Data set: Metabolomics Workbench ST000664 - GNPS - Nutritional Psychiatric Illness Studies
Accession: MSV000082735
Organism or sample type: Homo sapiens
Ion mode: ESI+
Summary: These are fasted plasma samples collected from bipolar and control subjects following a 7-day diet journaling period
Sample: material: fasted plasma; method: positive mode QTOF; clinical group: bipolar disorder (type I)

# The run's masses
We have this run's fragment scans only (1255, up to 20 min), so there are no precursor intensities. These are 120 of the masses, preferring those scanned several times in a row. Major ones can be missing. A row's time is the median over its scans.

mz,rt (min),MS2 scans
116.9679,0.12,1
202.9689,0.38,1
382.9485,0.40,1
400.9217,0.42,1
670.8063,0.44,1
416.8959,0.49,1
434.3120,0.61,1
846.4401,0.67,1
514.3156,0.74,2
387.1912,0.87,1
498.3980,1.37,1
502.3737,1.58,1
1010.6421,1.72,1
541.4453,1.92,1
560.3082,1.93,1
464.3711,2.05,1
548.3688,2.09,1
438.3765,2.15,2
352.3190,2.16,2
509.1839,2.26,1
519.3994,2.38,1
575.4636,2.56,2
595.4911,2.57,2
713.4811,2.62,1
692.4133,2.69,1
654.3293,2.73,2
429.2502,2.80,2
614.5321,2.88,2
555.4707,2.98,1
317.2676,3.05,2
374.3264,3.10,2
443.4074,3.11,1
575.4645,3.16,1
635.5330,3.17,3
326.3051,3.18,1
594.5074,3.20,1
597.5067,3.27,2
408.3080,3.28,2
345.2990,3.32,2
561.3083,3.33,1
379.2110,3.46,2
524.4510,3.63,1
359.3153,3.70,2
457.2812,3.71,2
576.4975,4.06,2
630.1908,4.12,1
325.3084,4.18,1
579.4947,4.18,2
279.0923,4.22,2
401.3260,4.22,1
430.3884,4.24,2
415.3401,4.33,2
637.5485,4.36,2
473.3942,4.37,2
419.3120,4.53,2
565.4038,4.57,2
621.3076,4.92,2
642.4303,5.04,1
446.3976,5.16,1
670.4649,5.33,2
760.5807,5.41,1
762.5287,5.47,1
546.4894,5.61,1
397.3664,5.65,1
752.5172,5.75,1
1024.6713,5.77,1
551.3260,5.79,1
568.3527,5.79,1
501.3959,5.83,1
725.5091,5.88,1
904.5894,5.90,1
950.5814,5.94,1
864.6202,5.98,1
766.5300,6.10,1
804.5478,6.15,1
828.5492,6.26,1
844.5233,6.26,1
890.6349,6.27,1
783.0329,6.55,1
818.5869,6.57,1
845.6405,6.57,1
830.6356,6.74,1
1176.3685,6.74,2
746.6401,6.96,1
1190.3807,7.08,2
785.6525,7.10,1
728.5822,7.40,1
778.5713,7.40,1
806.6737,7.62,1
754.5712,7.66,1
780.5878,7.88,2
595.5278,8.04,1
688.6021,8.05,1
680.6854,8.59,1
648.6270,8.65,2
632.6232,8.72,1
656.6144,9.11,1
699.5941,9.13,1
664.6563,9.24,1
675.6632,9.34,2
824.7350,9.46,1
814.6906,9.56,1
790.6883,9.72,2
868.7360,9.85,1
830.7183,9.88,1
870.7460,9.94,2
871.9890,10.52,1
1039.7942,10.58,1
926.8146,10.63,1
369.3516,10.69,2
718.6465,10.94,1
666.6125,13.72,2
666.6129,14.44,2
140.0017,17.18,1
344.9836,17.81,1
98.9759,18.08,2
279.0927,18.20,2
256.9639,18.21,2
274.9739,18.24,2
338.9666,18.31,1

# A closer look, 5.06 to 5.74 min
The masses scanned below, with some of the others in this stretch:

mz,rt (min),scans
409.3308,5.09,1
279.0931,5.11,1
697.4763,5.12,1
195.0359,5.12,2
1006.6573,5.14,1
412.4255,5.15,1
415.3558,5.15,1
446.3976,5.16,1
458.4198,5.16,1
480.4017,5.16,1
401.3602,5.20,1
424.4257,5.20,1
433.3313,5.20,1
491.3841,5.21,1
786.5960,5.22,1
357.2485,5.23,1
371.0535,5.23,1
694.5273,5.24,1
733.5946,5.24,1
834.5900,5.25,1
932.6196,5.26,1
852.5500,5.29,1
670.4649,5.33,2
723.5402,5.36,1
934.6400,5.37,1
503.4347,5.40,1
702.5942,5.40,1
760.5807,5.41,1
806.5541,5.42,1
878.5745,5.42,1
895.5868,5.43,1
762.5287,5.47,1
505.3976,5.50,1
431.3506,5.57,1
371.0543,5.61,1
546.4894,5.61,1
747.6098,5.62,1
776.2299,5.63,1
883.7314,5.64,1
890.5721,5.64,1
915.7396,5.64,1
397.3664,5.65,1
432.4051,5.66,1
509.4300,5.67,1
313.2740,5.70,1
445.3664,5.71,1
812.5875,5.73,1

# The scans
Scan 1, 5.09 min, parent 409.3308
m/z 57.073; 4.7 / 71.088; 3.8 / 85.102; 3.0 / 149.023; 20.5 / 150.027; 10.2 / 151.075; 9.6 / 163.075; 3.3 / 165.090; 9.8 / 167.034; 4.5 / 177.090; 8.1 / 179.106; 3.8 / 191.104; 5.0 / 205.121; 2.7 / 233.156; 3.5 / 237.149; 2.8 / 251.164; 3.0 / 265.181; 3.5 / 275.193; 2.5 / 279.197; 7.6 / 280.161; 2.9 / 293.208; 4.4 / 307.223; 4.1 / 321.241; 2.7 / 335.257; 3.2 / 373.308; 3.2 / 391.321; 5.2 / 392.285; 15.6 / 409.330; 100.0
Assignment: Tentative composition C25H45O4+.

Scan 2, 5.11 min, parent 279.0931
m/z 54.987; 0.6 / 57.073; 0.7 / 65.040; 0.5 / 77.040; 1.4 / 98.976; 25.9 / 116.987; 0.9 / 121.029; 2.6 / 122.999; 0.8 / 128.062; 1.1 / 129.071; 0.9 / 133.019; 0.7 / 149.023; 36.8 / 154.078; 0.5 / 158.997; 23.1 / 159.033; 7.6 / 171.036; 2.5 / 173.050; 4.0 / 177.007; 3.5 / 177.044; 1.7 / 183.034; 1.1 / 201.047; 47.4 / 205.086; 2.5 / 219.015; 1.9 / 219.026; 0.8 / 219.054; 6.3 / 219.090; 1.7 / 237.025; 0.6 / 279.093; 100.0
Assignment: [M+H]+ of C18H15OP: Triphenylphosphine oxide, O=P(c1ccccc1)(c1ccccc1)c1ccccc1, or an isomer much like it.

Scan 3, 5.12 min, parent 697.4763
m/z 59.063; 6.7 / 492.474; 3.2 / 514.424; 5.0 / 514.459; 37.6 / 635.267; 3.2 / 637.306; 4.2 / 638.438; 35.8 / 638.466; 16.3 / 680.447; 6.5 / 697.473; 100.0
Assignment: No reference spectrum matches. Tentative formulas, best first: C36H65N4O9+ 0.15.

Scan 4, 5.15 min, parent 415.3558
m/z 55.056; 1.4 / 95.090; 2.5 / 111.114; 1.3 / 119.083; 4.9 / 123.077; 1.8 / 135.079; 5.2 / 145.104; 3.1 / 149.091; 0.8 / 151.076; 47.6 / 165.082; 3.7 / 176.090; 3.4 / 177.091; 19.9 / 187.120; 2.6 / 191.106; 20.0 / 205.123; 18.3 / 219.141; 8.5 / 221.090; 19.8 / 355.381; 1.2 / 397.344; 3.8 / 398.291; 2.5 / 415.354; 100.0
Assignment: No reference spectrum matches. Tentative formulas, best first: C28H47O2+ 0.88. If C28H47O2+: fragments: 205.123 C13H17O2+, 191.106 C12H15O2+, 177.091 C11H13O2+, 151.076 C9H11O2+.

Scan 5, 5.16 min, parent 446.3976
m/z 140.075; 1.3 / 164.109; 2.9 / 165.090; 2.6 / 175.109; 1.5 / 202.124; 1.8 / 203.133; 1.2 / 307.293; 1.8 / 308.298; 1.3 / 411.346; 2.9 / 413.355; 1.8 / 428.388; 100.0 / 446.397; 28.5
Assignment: Tentative composition C29H52NO2+. Another ion of the same compound would help confirm this.
Peaks:
  428.388 = C29H50NO+
  446.397 = precursor

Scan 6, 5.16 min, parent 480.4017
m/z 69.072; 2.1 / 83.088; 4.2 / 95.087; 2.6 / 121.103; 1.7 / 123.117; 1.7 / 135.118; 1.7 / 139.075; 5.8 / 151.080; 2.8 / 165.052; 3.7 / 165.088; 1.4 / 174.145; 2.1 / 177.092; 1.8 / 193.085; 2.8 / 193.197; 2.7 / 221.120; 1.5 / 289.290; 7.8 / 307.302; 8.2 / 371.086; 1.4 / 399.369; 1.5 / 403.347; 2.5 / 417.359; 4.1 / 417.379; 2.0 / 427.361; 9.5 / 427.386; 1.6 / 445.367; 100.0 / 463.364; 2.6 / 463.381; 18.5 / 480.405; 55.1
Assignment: C27H55NNaO4+; most likely C27H55NO4 as [M+Na]+. No structure assigned. Another ion of the same compound would help confirm this.
Peaks:
  139.075 = C8H11O2+
  307.302 = C21H39O+
  480.405 = precursor

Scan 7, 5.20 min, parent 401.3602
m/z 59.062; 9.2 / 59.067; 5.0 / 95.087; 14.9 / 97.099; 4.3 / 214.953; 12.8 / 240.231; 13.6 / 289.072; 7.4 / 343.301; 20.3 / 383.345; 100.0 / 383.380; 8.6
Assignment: Tentative composition C24H49O4+. A better scan would help confirm this.

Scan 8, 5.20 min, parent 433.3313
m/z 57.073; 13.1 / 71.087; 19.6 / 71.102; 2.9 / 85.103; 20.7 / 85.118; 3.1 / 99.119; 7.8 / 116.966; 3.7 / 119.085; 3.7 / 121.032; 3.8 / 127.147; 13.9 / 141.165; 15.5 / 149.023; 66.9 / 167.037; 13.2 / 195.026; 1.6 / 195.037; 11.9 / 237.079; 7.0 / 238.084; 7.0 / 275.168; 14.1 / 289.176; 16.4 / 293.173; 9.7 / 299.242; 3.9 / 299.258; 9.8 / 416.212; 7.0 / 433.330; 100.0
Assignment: The ion is C27H45O4+. A better scan would help confirm this.

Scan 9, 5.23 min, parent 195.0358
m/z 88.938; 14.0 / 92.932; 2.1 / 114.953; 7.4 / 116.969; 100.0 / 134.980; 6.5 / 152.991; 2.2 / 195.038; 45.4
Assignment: Reads as inorganic or metal-containing ion.

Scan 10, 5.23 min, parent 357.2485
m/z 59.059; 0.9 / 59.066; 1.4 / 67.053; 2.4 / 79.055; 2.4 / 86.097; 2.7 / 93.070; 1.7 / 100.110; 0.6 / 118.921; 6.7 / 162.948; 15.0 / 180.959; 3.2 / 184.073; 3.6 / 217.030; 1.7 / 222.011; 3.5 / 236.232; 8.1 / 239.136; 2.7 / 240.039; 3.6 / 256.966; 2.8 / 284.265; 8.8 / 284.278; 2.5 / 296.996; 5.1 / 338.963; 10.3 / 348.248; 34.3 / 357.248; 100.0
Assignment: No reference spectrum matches. No confident formula. Fragments with one fitting formula: 86.097 C5H12N+, 79.055 C6H7+.

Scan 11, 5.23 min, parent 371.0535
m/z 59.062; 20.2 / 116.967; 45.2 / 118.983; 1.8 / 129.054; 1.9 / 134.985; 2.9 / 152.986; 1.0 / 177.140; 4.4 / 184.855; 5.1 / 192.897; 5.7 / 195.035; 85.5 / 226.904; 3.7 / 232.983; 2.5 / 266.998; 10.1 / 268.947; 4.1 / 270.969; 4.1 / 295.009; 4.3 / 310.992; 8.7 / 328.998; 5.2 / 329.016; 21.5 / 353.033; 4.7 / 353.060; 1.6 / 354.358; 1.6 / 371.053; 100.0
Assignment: Reads as metal adduct ion. A better scan would help confirm this.

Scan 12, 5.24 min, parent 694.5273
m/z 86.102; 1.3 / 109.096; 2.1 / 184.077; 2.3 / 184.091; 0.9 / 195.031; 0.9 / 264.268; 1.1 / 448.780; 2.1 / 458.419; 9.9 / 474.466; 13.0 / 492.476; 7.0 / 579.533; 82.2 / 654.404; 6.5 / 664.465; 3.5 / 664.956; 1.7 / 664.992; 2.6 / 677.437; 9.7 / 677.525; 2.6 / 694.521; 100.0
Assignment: Reads as inorganic or metal-containing ion.

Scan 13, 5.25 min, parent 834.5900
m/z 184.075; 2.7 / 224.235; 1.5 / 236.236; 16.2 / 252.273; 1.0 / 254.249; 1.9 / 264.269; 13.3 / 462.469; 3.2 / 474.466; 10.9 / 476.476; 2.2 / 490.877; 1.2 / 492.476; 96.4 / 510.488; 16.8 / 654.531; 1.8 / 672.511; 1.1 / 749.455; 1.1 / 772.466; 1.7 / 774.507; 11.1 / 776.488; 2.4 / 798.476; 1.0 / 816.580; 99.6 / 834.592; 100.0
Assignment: The ion is C44H84NO13+.
Peaks:
  264.269 = C18H34N+
  474.466 = C32H60NO+
  492.476 = C32H62NO2+
  510.488 = C32H64NO3+
  834.592 = precursor

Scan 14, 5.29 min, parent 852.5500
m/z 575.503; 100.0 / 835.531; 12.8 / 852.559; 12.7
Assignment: C43H83NO13P+; most likely C43H79O13P as [M+NH4]+. No structure assigned. Class: Glycerophospholipids.
Peaks:
  575.503 = C37H67O4+
  835.531 = C43H80O13P+
  852.559 = precursor

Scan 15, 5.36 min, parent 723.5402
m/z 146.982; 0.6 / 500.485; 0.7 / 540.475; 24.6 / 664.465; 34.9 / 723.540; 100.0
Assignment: Tentatively the lipid SM 34:2;O2 (C39H77N2O6P, [M+Na]+).
Peaks:
  664.465 = C36H68NNaO6P+
  723.540 = precursor

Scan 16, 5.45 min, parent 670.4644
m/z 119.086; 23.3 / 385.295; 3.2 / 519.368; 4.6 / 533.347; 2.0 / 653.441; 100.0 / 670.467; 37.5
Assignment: C40H64NO7+; most likely C40H60O7 as [M+NH4]+. No structure assigned.
Peaks:
  119.086 = C9H11+
  519.368 = C31H51O6+
  653.441 = C40H61O7+
  670.467 = precursor

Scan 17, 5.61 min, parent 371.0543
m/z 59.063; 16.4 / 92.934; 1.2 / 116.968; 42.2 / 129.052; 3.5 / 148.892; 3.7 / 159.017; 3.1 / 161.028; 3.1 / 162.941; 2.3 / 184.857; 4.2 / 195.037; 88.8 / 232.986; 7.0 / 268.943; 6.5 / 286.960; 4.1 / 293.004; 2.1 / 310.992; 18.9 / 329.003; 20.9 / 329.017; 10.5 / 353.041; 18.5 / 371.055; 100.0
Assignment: Reads as metal adduct ion.

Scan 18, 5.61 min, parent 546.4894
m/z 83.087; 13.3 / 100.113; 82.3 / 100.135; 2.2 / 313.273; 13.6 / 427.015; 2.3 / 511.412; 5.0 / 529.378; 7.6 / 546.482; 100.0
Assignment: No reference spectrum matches. Tentative formulas, best first: C35H64NO3+ 0.30. Fragments with one fitting formula: 100.113 C6H14N+.

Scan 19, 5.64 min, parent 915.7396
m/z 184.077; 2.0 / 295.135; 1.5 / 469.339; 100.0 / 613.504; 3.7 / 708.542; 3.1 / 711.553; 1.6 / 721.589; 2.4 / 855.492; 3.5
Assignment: The ion is C58H100NaO6+. Another ion of the same compound would help confirm this. Some main peaks are unassigned, so the spectrum may be mixed.

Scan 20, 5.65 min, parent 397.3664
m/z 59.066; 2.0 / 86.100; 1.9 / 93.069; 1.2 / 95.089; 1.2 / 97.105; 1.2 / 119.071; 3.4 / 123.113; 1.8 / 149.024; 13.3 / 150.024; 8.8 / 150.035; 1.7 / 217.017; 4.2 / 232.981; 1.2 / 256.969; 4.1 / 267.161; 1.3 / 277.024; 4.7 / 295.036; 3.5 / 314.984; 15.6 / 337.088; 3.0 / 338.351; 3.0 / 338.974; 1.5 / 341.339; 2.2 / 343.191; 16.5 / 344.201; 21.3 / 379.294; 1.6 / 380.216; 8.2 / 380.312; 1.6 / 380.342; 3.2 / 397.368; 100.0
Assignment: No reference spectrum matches. No confident formula. Neutral losses: NH3 to 380.342. Fragments with one fitting formula: 119.071 C5H11O3+.

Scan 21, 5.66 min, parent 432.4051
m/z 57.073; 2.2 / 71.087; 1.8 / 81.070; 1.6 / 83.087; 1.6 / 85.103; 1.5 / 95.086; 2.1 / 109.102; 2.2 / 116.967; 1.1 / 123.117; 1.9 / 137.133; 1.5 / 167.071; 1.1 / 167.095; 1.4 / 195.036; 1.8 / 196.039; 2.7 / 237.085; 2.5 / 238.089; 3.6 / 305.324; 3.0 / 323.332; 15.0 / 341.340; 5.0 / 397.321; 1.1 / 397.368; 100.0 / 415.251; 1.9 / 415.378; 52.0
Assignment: Tentatively the lipid MG 22:0 (C25H50O4, [M+NH4]+).
Peaks:
  323.332 = C22H43O+
  397.368 = C25H49O3+
  415.378 = C25H51O4+

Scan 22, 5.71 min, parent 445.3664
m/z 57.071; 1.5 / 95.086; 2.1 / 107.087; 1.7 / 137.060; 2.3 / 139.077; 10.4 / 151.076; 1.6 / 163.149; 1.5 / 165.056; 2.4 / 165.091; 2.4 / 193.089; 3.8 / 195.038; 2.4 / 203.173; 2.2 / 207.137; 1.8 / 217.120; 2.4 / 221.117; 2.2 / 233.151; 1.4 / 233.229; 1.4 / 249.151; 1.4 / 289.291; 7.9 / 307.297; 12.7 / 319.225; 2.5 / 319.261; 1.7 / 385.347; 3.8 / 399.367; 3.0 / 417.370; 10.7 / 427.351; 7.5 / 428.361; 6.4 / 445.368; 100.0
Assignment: The ion is C29H49O3+. A better scan would help confirm this.

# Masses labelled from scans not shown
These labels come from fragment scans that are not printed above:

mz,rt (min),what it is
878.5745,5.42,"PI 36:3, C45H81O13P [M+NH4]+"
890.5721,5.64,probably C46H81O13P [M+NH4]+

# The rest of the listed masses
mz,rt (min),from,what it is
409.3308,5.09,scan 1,tentatively C25H45O4+
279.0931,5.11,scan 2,"likely Triphenylphosphine oxide or an isomer, C18H15OP [M+H]+, usually a lab contaminant"
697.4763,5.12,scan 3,unlabelled
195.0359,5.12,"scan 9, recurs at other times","probably an inorganic or metal-containing ion (perhaps background, or a peak's tail)"
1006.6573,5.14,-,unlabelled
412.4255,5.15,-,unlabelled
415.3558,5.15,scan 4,unlabelled
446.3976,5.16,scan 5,tentatively C29H52NO2+
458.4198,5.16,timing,probably [M+H]+ of the molecule that gives 480.4017 (C27H55NO4)
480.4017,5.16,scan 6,probably C27H55NO4 [M+Na]+
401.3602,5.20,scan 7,tentatively C24H49O4+
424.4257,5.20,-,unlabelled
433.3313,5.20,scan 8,probably C27H45O4+
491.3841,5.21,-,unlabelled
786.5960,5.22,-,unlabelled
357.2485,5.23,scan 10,unlabelled
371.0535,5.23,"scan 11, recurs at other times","probably a metal adduct ion (perhaps background, or a peak's tail)"
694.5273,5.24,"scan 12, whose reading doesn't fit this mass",unlabelled
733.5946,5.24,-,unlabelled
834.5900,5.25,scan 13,C44H84NO13+
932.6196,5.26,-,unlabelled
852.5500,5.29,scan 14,probably C43H79O13P [M+NH4]+
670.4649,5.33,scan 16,probably C40H60O7 [M+NH4]+
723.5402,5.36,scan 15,"tentatively SM 34:2;O2, C39H77N2O6P [M+Na]+"
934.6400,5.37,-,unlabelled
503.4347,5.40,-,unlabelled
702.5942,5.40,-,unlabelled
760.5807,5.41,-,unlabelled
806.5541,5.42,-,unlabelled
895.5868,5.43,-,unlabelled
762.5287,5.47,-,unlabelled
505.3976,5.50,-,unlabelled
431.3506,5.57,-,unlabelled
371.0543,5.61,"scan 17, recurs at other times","probably a metal adduct ion (perhaps background, or a peak's tail)"
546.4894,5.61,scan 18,unlabelled
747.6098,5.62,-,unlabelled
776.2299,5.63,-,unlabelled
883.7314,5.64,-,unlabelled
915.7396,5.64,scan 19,probably C58H100NaO6+ (the spectrum may be mixed)
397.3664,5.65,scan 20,unlabelled
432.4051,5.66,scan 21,"tentatively MG 22:0, C25H50O4 [M+NH4]+"
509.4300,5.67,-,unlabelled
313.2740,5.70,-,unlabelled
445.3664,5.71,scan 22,probably C29H49O3+
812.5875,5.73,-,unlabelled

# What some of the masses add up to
- At 5.16 min, 2 masses probably come from one molecule, C27H55NO4: 480.4017 [M+Na]+ and 458.4198 [M+H]+.